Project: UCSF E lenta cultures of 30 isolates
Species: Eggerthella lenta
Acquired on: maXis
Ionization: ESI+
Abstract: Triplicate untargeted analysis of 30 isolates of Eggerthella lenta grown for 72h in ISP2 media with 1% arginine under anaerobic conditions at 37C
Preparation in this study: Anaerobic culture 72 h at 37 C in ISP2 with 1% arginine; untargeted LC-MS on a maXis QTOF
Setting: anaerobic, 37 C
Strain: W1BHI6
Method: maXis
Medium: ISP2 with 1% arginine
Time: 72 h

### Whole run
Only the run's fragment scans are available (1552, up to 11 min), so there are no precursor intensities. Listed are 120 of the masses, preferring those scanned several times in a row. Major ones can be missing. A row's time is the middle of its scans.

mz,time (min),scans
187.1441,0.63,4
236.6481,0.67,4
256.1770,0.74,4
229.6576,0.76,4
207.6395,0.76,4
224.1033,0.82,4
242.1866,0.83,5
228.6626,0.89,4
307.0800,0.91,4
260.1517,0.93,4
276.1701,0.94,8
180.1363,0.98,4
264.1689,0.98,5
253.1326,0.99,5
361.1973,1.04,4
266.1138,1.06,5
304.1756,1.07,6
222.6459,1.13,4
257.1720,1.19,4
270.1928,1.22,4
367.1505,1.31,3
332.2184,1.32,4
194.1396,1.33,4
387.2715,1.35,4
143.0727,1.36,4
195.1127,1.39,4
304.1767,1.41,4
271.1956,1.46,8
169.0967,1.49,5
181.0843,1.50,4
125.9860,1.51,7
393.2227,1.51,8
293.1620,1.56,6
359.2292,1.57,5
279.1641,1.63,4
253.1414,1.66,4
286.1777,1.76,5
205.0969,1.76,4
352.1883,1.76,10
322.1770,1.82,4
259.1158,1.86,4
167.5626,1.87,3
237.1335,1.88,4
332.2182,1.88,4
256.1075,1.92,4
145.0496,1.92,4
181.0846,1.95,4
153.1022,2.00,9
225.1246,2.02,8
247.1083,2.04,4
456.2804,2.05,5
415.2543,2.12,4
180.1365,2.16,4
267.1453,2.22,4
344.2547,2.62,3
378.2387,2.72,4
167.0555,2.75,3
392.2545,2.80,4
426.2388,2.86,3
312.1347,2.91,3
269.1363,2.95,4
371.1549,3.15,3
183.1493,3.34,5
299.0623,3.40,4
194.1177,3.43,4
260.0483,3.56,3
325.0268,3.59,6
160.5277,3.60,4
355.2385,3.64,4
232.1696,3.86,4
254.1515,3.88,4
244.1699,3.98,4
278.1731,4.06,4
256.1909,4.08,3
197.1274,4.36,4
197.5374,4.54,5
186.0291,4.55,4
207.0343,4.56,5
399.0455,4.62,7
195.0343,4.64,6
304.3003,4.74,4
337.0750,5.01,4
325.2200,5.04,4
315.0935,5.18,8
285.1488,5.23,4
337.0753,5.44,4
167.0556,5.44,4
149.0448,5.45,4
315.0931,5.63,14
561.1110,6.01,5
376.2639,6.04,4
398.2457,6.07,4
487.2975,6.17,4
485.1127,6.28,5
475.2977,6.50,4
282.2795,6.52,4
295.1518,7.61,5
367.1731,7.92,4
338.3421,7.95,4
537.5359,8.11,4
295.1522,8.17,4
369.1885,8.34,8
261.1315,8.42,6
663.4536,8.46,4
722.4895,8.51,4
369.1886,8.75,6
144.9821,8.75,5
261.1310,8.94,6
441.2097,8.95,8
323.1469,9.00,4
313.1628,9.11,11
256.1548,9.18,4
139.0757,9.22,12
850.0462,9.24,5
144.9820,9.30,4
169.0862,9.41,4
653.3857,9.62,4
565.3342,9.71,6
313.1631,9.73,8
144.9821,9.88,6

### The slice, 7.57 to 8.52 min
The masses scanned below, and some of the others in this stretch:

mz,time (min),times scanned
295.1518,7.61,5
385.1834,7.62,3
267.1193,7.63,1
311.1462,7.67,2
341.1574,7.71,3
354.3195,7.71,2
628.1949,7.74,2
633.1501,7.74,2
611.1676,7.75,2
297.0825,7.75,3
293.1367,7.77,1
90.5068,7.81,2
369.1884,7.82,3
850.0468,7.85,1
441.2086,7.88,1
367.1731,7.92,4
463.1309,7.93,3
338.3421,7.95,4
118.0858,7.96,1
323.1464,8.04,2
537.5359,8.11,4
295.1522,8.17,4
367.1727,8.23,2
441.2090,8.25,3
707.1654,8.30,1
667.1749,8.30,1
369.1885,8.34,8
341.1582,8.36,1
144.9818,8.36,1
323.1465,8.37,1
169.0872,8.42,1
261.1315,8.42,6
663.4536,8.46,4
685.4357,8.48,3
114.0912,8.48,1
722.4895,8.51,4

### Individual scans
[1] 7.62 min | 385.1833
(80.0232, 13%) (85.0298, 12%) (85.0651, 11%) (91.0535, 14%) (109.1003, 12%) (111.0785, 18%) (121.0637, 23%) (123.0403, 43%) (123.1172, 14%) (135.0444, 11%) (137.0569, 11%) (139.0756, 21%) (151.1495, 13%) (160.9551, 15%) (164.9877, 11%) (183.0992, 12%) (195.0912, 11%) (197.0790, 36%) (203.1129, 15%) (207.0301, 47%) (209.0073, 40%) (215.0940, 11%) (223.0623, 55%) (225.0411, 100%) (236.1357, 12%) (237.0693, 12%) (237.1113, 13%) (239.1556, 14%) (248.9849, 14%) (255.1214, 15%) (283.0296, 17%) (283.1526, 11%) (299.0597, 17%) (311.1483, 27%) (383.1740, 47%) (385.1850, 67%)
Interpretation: Likely siloxane background ion. This scan alone may not settle the call.

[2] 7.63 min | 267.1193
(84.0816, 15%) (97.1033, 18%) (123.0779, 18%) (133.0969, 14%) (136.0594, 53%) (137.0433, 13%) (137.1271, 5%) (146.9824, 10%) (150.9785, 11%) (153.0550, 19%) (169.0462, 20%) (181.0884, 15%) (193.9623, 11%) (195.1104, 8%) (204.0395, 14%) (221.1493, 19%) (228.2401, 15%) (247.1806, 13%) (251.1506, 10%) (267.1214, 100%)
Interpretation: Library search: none. No confident formula. Small ions: 133.0969 C5H13N2O2+.

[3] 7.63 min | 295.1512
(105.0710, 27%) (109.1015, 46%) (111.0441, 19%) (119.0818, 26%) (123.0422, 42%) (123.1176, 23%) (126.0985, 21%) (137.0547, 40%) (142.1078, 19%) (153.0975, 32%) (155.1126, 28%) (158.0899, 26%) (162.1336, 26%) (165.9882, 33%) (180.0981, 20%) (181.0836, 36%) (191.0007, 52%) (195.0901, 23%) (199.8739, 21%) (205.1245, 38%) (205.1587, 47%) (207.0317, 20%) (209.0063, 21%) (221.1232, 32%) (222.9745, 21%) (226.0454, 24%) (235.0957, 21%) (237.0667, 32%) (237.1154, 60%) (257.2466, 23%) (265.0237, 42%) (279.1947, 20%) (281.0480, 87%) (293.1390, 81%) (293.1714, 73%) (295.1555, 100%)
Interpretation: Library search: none. No confident formula. Small ions: 123.1176 C9H15+, 109.1015 C8H13+, 105.0710 C8H9+.

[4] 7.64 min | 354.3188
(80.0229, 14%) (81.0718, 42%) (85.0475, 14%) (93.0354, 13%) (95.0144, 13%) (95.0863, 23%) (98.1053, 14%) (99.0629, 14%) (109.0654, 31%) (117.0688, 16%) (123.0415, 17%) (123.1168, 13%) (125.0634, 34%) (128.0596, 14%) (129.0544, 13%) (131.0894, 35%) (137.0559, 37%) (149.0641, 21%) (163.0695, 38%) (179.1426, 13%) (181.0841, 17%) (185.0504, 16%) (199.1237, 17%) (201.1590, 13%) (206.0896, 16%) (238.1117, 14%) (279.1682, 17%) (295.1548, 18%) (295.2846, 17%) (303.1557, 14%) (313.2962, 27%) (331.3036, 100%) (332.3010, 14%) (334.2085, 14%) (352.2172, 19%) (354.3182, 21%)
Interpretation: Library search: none. No confident formula. Small ions: 123.1168 C9H15+, 109.0654 C7H9O+, 95.0863 C7H11+.

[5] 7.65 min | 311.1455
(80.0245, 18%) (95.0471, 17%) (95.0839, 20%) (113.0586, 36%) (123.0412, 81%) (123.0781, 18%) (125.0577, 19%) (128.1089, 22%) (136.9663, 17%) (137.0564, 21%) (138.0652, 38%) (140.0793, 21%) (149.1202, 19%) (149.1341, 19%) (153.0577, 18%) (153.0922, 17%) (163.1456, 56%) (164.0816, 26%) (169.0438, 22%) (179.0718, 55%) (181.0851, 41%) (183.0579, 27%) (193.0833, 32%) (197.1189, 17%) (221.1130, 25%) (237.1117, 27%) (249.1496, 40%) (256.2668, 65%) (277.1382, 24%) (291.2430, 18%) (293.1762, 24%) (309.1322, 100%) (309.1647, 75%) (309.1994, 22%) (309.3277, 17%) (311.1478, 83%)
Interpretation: Tentative composition C14H24NaO6+. This scan alone may not settle the call.

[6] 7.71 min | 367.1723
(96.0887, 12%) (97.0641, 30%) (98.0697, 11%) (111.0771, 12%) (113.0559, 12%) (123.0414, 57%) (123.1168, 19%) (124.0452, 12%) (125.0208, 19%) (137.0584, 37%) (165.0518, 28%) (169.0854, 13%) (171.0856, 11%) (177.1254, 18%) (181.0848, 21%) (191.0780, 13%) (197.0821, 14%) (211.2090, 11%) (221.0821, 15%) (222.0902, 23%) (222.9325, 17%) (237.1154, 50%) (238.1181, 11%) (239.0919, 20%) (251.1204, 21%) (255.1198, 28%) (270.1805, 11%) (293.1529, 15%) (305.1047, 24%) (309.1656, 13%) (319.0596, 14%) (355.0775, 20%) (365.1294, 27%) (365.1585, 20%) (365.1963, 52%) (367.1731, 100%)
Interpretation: Tentative composition C17H28NaO7+. This spectrum alone may not be enough to confirm it.

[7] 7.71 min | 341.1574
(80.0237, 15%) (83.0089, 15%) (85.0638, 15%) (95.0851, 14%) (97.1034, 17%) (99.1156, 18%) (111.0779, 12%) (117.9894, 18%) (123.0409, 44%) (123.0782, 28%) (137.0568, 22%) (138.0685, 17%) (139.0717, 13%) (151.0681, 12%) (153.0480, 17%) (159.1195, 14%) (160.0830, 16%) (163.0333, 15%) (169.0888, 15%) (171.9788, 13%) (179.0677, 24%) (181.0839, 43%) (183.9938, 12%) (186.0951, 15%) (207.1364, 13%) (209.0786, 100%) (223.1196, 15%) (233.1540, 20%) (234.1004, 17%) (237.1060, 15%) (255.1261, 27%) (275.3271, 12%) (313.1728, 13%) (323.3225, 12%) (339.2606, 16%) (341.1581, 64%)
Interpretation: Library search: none. No confident formula. Small ions: 95.0851 C7H11+, 80.0237 C3H2N3+.

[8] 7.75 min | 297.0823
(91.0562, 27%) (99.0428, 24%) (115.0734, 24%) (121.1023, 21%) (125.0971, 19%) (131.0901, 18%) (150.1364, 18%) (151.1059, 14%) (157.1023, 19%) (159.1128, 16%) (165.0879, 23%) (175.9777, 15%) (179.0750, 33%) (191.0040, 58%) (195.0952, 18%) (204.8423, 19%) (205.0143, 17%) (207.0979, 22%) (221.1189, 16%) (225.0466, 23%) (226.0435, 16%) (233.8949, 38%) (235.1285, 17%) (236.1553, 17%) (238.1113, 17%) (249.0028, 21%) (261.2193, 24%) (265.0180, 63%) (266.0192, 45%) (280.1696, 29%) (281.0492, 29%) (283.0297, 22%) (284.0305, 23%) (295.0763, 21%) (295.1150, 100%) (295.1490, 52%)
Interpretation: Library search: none. No confident formula. Small ions: 121.1023 C9H13+.

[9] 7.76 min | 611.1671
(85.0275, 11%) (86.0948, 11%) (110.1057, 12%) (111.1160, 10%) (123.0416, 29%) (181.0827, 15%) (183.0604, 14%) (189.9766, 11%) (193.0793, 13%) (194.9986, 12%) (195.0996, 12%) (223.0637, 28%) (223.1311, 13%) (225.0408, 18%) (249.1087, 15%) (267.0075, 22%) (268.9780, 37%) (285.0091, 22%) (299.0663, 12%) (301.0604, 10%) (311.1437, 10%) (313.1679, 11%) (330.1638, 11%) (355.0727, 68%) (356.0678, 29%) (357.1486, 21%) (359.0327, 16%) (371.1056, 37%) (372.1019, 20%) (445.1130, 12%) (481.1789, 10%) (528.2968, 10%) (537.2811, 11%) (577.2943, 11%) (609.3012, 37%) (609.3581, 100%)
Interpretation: Likely siloxane background ion. This scan alone may not settle the call.

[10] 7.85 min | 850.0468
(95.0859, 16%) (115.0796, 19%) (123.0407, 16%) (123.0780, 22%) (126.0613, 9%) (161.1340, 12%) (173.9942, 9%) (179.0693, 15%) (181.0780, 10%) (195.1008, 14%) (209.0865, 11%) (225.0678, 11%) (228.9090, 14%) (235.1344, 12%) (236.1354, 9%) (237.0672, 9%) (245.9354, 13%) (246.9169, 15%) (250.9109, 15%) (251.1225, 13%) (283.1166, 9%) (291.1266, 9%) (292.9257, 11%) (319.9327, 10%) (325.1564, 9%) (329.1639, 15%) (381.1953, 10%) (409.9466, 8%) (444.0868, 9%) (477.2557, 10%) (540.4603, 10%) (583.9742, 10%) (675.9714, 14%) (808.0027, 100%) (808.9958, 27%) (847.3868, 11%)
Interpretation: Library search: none. No confident formula. Mass differences fit C3H6 to 808.0027. Small ions: 95.0859 C7H11+.

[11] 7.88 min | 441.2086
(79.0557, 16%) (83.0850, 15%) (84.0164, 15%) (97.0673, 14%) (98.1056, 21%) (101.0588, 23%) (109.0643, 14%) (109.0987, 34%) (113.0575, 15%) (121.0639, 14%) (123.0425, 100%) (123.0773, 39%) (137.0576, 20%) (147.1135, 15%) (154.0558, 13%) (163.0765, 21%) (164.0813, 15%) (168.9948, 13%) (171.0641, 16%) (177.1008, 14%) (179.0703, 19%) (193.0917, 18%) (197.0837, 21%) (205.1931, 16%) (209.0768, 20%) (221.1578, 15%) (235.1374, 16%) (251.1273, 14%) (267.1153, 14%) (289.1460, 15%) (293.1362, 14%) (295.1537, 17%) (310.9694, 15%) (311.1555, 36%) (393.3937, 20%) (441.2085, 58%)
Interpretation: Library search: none. No confident formula. Small ions: 83.0850 C6H11+.

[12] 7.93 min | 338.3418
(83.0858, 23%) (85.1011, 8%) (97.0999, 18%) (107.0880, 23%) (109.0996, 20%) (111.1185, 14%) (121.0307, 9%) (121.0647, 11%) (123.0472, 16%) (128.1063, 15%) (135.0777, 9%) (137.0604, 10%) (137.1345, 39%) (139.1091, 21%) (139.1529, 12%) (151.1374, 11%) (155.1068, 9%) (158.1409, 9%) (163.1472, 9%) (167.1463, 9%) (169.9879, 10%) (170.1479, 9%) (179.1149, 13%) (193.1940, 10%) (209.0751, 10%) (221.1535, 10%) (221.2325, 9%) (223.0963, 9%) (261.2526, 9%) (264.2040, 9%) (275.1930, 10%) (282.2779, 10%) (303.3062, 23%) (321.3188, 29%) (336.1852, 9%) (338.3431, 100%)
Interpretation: The ion is C22H44NO+.

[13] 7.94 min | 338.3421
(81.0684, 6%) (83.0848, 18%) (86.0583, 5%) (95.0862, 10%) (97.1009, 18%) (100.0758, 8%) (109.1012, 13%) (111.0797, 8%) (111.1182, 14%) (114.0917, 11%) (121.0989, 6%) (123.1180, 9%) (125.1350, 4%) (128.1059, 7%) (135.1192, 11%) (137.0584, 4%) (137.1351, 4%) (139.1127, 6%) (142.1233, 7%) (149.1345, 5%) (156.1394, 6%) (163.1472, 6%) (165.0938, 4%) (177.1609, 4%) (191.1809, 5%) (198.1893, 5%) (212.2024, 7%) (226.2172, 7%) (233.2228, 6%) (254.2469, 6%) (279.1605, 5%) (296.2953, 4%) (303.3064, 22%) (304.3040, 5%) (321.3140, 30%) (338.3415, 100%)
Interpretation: Assigned product ions: 321.3140 C22H41O+, 303.3064 C22H39+. C22H44NO+; most likely C22H43NO as [M+H]+. No structure assigned.

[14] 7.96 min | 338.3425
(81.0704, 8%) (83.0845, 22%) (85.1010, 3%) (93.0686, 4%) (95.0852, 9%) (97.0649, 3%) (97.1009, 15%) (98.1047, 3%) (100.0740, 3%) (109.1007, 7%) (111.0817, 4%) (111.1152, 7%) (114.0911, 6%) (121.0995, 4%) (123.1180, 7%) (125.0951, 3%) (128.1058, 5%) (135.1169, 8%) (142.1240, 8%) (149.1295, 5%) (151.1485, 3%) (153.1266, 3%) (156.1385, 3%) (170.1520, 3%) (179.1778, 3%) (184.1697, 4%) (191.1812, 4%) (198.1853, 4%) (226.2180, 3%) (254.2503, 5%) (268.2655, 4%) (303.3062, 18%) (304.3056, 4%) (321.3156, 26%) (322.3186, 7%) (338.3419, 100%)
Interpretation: C22H44NO+; most likely C22H43NO as [M+H]+. No structure assigned.

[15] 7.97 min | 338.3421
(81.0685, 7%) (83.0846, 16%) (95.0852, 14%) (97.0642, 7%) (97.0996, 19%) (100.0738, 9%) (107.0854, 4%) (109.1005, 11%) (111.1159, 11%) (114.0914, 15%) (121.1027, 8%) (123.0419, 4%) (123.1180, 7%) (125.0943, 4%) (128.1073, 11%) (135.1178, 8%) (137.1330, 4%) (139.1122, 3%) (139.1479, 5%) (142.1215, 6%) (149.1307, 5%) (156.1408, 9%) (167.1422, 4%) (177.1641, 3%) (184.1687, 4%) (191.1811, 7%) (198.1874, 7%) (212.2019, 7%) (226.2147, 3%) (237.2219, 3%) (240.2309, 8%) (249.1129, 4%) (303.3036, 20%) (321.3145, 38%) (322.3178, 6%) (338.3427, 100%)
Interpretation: Fragment formulas: 321.3145 C22H41O+, 303.3036 C22H39+, 114.0914 C6H12NO+, 95.0852 C7H11+. C22H44NO+; most likely C22H43NO as [M+H]+. No structure assigned.

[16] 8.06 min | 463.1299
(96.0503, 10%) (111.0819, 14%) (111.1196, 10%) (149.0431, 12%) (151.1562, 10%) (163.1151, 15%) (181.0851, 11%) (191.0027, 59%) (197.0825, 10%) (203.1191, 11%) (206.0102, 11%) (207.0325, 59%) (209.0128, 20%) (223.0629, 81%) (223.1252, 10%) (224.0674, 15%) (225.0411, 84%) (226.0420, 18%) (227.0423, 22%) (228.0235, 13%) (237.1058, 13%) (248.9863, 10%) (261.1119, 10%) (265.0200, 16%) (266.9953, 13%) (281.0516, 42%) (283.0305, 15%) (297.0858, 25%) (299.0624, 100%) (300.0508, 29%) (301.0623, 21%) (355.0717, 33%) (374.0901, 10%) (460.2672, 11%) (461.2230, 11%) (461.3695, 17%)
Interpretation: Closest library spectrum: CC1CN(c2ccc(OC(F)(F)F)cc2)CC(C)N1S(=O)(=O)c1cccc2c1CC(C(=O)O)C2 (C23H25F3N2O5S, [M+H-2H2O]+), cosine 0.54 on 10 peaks; too weak to name it. No confident formula.

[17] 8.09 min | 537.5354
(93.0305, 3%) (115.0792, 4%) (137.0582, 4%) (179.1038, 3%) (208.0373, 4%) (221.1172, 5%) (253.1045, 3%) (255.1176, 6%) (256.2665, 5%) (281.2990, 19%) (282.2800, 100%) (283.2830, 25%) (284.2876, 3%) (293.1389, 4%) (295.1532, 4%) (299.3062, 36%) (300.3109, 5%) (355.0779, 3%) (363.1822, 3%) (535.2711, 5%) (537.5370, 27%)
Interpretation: C34H69N2O2+; most likely C34H68N2O2 as [M+H]+. No structure assigned. This scan alone may not settle the call.
Possible structures for C34H68N2O2 [M+H]+ (probability):
- 16% N-[2-(hexadecanoylamino)ethyl]hexadecanamide, CCCCCCCCCCCCCCCC(=O)NCCNC(=O)CCCCCCCCCCCCCCC
- 5% 2-hexyl-N-[2-(2-hexyldecanoylamino)ethyl]decanamide, CCCCCCCCC(CCCCCC)C(=O)NCCNC(=O)C(CCCCCC)CCCCCCCC
- 79% something else

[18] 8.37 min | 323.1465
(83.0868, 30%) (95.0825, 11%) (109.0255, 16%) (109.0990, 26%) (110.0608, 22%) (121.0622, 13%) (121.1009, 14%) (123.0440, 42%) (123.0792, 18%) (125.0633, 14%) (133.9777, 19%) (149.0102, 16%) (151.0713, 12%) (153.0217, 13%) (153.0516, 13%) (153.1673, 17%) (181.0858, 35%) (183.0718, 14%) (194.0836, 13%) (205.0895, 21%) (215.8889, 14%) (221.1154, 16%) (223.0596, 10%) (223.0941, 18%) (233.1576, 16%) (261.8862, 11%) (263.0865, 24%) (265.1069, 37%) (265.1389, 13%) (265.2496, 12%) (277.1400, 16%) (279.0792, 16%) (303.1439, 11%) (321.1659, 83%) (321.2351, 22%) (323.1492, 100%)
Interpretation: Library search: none. No confident formula. Mass differences fit CH2O2 to 277.1400. Small ions: 121.1009 C9H13+, 110.0608 C6H8NO+.

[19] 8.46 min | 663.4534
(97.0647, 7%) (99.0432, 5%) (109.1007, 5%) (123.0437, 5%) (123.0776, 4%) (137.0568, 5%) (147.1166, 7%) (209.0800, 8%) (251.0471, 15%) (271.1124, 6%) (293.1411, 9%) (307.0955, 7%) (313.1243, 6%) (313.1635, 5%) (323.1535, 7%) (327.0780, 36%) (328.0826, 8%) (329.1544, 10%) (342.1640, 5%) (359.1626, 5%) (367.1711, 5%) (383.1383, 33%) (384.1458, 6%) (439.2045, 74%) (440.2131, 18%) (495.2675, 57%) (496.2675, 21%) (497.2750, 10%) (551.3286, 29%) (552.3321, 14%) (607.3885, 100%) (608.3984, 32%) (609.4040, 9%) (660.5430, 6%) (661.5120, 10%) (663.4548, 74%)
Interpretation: Formula C42H63O4P, ion [M+H]+. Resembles Tris(2,4-di-tert-butylphenyl)phosphate (CC(C)(C)c1ccc(OP(=O)(Oc2ccc(C(C)(C)C)cc2C(C)(C)C)Oc2ccc(C(C)(C)C)cc2C(C)(C)C)c(C(C)(C)C)c1) but not peak for peak; possibly an isomer.

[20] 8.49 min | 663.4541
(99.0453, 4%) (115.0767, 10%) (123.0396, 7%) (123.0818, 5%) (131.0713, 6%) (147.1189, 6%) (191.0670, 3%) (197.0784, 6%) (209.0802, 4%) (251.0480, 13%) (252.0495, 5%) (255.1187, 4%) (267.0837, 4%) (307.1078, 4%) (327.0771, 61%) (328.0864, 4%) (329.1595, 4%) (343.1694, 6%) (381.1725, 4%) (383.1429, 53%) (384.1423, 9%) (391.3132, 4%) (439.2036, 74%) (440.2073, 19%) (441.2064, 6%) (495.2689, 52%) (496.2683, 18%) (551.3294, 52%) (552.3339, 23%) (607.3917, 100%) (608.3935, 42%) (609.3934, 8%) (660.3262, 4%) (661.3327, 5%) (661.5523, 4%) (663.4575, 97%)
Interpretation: C42H63O4P, [M+H]+: Tris(2,4-di-tert-butylphenyl)phosphate or an isomer (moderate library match). CC(C)(C)c1ccc(OP(=O)(Oc2ccc(C(C)(C)C)cc2C(C)(C)C)Oc2ccc(C(C)(C)C)cc2C(C)(C)C)c(C(C)(C)C)c1

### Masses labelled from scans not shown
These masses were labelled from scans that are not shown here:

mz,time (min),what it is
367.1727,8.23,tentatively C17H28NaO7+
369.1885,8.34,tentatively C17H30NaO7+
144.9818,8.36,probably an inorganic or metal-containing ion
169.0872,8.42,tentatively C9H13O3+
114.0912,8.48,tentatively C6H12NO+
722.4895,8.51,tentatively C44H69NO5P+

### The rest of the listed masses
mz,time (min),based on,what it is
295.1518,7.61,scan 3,unassigned
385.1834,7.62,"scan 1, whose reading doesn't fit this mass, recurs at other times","unassigned (perhaps background, or a peak's tail)"
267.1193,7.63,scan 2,unassigned
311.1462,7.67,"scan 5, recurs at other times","tentatively C14H24NaO6+ (perhaps background, or a peak's tail)"
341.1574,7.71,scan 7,unassigned
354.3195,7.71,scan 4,unassigned
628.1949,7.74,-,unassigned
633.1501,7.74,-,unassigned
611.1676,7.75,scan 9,probably a siloxane background ion
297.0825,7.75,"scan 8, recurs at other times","unassigned (perhaps background, or a peak's tail)"
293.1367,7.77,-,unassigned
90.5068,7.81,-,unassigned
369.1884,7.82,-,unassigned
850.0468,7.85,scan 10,unassigned
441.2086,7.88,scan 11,unassigned
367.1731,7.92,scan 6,tentatively C17H28NaO7+
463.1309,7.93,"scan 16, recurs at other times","unassigned (perhaps background, or a peak's tail)"
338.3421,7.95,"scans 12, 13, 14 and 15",probably C22H43NO [M+H]+
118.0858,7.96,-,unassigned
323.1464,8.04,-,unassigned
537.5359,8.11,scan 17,probably C34H68N2O2 [M+H]+
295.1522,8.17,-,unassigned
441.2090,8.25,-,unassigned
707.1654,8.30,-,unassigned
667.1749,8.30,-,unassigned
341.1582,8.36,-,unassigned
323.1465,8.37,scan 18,unassigned
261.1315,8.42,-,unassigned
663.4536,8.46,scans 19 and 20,"tentatively Tris(2,4-di-tert-butylphenyl)phosphate or an isomer, C42H63O4P [M+H]+, usually a lab contaminant"
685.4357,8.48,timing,"probably [M+Na]+ of the molecule that gives 663.4536 (tentatively Tris(2,4-di-tert-butylphenyl)phosphate or an isomer), usually a lab contaminant"

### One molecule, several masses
- At 8.46 min, 2 masses probably come from one molecule, tentatively Tris(2,4-di-tert-butylphenyl)phosphate or an isomer (C42H63O4P), usually a lab contaminant: 663.4536 [M+H]+ and 685.4357 [M+Na]+.